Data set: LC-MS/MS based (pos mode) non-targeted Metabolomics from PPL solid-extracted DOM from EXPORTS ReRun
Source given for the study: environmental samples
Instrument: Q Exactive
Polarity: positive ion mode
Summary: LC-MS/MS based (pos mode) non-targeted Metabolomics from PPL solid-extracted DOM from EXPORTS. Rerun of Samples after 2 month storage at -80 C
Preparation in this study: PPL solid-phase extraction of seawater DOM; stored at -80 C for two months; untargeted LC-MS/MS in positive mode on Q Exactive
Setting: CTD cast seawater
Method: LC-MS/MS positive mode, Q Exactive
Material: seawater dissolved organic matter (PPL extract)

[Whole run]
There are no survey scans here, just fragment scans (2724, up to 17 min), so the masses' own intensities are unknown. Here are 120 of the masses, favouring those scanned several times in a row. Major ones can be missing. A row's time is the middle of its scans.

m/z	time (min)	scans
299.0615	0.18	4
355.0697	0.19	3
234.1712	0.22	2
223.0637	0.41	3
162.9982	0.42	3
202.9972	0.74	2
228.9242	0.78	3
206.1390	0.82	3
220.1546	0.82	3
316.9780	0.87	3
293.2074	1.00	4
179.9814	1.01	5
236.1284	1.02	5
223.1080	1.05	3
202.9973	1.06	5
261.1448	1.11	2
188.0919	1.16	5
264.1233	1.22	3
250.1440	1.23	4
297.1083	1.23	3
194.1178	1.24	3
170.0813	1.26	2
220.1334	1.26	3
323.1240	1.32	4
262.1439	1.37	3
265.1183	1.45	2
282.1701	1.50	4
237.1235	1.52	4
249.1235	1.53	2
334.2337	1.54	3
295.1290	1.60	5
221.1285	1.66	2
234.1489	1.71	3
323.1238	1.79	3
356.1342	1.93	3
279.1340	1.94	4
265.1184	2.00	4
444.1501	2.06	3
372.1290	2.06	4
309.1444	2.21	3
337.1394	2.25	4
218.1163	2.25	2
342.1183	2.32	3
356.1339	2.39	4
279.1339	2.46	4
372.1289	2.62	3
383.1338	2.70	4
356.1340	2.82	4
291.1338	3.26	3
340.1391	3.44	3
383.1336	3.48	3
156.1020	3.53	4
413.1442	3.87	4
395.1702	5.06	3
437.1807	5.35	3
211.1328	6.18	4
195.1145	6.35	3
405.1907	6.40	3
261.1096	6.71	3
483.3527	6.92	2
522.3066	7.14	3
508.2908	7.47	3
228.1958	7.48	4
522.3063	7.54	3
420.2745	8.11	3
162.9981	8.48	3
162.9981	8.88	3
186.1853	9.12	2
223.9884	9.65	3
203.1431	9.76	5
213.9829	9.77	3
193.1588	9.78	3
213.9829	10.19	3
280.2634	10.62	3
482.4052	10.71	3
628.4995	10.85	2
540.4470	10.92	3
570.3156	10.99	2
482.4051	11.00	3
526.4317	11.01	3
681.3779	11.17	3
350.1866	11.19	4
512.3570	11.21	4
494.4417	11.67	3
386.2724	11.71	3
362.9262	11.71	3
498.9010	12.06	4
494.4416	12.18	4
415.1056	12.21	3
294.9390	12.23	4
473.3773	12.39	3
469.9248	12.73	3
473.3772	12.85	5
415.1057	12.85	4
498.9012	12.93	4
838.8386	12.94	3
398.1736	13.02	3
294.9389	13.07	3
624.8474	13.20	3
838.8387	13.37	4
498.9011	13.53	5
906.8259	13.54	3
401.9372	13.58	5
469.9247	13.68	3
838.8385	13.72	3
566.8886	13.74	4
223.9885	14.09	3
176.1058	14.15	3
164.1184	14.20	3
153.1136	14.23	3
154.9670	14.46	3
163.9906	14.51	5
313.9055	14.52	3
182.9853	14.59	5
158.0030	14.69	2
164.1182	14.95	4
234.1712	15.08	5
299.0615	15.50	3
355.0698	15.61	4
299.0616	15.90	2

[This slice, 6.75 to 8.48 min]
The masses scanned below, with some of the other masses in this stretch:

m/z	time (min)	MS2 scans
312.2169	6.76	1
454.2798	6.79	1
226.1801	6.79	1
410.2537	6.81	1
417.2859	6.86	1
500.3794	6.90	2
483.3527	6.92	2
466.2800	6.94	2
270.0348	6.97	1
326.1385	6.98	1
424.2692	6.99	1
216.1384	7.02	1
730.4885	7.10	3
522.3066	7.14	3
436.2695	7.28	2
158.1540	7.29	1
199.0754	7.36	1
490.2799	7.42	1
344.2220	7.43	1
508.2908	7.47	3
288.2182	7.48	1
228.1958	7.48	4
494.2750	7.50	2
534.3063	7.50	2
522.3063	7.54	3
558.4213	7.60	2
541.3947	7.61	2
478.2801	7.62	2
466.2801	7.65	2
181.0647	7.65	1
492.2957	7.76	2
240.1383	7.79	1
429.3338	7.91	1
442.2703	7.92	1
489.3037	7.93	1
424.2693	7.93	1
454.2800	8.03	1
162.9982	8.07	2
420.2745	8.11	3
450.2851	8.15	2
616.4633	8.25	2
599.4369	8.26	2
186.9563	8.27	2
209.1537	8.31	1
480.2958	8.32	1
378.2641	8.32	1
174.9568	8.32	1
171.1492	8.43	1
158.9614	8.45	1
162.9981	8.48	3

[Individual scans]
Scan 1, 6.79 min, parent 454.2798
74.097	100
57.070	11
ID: Best ion formula, uncertain: C24H40NO7+. This scan alone may not settle the call.
Peaks: 57.070 C4H9+ | 74.097 C4H12N+

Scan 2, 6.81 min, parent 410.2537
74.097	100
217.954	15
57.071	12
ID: Best ion formula, uncertain: C22H36NO6+.
Candidates for C22H35NO6 [M+H]+, with the chance of each: CCCCNC(=O)C1OC2OC3(CCCCC3)OC2C2OC3(CCCCC3)OC12: 25% | other: 75%
Peaks: 57.071 C4H9+ | 74.097 C4H12N+

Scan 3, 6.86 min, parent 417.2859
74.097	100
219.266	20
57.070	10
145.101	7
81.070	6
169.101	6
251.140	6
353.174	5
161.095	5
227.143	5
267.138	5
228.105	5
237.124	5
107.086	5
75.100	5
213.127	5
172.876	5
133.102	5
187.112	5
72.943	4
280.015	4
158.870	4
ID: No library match. Formula candidates: C23H37N4O3+, score 0.15. By mass alone: 145.101 C11H13+, 107.086 C8H11+, 81.070 C6H9+, 74.097 C4H12N+, 57.070 C4H9+.

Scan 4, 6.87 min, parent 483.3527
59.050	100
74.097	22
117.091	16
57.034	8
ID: [M+H]+ of C24H50O9; probably PPG (8), CC(O)COC(C)COC(C)COC(C)COC(C)COC(C)COC(C)COC(C)CO or a near isomer.
Candidates for C24H50O9 [M+H]+, with the chance of each: PPG (8), CC(O)COC(C)COC(C)COC(C)COC(C)COC(C)COC(C)COC(C)CO: 43% | CC(O)COC(C)COC(C)COC(C)COCC(C)OCC(C)OCC(C)OCC(C)O: 6% | other: 51%
Peaks: 57.034 C3H5O+ | 59.050 C3H7O+ | 117.091 C6H13O2+

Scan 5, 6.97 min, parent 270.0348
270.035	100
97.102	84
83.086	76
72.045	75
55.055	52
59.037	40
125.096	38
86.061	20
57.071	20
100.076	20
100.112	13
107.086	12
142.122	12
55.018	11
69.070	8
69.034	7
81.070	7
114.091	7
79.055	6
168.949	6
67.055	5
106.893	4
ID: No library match. No confident formula. By mass alone: 72.045 C3H6NO+, 69.070 C5H9+, 69.034 C4H5O+, 55.018 C3H3O+.

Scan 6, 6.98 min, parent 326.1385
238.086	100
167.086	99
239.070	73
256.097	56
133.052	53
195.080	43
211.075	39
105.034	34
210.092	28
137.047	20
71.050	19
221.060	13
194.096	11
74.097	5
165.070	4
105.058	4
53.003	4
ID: C19H20NO4+; most likely C19H19NO4 as [M+H]+. No structure assigned.
Peaks: 53.003 C3HO+ | 71.050 C4H7O+ | 74.097 C4H12N+ | 105.034 C7H5O+ | 133.052 C8H7NO+• | 137.047 C7H7NO2+• | 165.070 C13H9+ | 167.086 C13H11+ | 195.080 C14H11O+ | 210.092 C14H12NO+ | 211.075 C14H11O2+ | 221.060 C15H9O2+ | 238.086 C15H12NO2+ (C4H8O2 lost) | 239.070 C15H11O3+ (C4H9NO lost) | 256.097 C15H14NO3+ (C4H6O lost)

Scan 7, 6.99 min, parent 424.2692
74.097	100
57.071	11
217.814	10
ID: Best ion formula, uncertain: C23H38NO6+. Another ion of the same compound would help confirm this.
Peaks: 57.071 C4H9+ | 74.097 C4H12N+

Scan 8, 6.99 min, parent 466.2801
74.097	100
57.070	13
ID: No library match. Formula candidates: C25H40NO7+, score 0.67. Under C25H40NO7+: peaks explained: 74.097 C4H12N+, 57.070 C4H9+.

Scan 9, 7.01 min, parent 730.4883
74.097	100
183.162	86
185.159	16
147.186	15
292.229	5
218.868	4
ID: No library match. Formula candidates: C42H68NO9+, score 0.46. By mass alone: 74.097 C4H12N+.

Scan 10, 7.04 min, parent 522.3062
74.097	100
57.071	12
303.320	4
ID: Best ion formula, uncertain: C28H44NO8+.
Peaks: 57.071 C4H9+ | 74.097 C4H12N+

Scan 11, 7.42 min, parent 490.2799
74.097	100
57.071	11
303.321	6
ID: Best ion formula, uncertain: C27H40NO7+. Another ion of the same compound would help confirm this.
Peaks: 57.071 C4H9+ | 74.097 C4H12N+

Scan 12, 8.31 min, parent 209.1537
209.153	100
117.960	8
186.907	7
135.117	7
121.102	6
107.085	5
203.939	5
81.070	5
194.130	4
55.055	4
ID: Composition C13H21O2+; not identified further.
Candidates for C13H20O2 [M+H]+, with the chance of each: Carvyl propionate, C=C(C)C1CC=C(C)C(OC(=O)CC)C1: 27% | (5alpha,8beta,9beta)-5,9-Epoxy-3,6-megastigmadien-8-ol, CC1OC2(C)C=CCC(C)(C)C2=CC1O: 10% | CCOC(=O)C12CCCC1C1CCC2C1: 7% | other: 56%
Peaks: 55.055 C4H7+ | 81.070 C6H9+ | 107.085 C8H11+ | 121.102 C9H13+ (C4H8O2 lost) | 135.117 C10H15+ (C3H6O2 lost) | 194.130 C12H18O2+• | 209.153 precursor

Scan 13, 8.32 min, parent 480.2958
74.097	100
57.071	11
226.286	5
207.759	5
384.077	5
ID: Best ion formula, uncertain: C26H42NO7+. This scan alone may not settle the call.
Peaks: 57.071 C4H9+ | 74.097 C4H12N+

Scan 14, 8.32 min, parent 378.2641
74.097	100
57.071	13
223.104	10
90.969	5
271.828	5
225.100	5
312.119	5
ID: Best ion formula, uncertain: C22H36NO4+.
Candidates for C22H35NO4 [M+H]+, with the chance of each: 4-[11-(butylamino)-11-oxoundecoxy]benzoic acid, CCCCNC(=O)CCCCCCCCCCOc1ccc(C(=O)O)cc1: 46% | other: 54%
Peaks: 57.071 C4H9+ | 74.097 C4H12N+

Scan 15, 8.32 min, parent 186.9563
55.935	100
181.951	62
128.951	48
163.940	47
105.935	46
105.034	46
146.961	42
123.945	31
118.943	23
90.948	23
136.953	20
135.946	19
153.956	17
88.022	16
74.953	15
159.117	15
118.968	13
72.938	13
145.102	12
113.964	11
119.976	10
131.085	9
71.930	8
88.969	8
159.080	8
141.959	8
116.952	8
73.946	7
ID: Reads as inorganic or metal-containing ion.

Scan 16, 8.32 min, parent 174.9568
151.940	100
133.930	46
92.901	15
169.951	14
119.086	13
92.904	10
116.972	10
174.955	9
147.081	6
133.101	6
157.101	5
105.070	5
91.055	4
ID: Reads as inorganic or metal-containing ion.

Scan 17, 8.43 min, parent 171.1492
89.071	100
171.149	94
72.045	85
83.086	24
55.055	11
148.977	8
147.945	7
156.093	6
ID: C9H19N2O+; most likely C9H18N2O as [M+H]+. No structure assigned.
Candidates for C9H18N2O [M+H]+, with the chance of each: 3-Cyclohexyl-1,1-dimethylurea, CN(C)C(=O)NC1CCCCC1: 14% | other: 86%
Peaks: 55.055 C4H7+ | 72.045 C3H6NO+ (C6H13N lost) | 83.086 C6H11+ (C3H8N2O lost) | 89.071 C3H9N2O+ (C6H10 lost) | 171.149 precursor

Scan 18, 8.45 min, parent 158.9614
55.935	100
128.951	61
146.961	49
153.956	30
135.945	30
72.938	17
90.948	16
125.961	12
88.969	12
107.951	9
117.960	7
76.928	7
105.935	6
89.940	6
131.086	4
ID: Reads as salt cluster ion.

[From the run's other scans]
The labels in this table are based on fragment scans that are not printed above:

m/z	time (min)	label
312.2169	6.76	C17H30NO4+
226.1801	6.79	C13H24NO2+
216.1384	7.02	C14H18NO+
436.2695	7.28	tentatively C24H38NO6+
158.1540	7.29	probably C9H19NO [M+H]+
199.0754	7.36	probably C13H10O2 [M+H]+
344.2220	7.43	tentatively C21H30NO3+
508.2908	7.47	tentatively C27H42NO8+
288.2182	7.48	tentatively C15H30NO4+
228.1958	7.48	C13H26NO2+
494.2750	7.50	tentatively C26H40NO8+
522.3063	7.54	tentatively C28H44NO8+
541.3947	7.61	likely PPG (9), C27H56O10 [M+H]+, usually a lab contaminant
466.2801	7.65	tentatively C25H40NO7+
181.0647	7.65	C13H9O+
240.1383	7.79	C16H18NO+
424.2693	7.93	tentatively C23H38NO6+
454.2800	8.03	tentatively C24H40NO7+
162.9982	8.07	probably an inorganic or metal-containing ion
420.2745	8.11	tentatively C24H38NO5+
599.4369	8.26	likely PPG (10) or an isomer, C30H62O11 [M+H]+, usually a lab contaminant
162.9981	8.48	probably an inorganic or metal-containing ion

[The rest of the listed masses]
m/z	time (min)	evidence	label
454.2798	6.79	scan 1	tentatively C24H40NO7+
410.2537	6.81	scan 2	tentatively C22H36NO6+
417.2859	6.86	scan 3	no label
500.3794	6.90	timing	probably [M+NH4]+ of the molecule that gives 483.3527 (likely PPG (8) or an isomer), usually a lab contaminant
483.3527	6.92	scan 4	likely PPG (8) or an isomer, C24H50O9 [M+H]+, usually a lab contaminant
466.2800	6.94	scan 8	no label
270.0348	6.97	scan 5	no label
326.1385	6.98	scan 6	probably C19H19NO4 [M+H]+
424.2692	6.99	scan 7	tentatively C23H38NO6+
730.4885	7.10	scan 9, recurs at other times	no label (perhaps background, or a peak's tail)
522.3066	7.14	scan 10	tentatively C28H44NO8+
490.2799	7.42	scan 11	tentatively C27H40NO7+
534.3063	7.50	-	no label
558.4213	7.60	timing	probably [M+NH4]+ of the molecule that gives 541.3947 (likely PPG (9)), usually a lab contaminant
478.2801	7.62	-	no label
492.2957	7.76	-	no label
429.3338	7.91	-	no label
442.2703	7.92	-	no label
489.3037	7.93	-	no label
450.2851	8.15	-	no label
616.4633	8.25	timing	probably [M+NH4]+ of the molecule that gives 599.4369 (likely PPG (10) or an isomer), usually a lab contaminant
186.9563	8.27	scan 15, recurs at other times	probably an inorganic or metal-containing ion (perhaps background, or a peak's tail)
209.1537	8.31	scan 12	C13H21O2+
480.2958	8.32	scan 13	tentatively C26H42NO7+
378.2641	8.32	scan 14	tentatively C22H36NO4+
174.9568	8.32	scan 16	probably an inorganic or metal-containing ion
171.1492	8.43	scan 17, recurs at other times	probably C9H18N2O [M+H]+ (perhaps background, or a peak's tail)
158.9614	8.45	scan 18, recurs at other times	probably a salt cluster ion (perhaps background, or a peak's tail)

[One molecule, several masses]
- At 6.92 min, 2 masses probably come from one molecule, likely PPG (8) or an isomer (C24H50O9), usually a lab contaminant: 483.3527 [M+H]+ and 500.3794 [M+NH4]+.
- At 7.61 min, 2 masses probably come from one molecule, likely PPG (9) (C27H56O10), usually a lab contaminant: 541.3947 [M+H]+ and 558.4213 [M+NH4]+.
- At 8.26 min, 2 masses probably come from one molecule, likely PPG (10) or an isomer (C30H62O11), usually a lab contaminant: 599.4369 [M+H]+ and 616.4633 [M+NH4]+.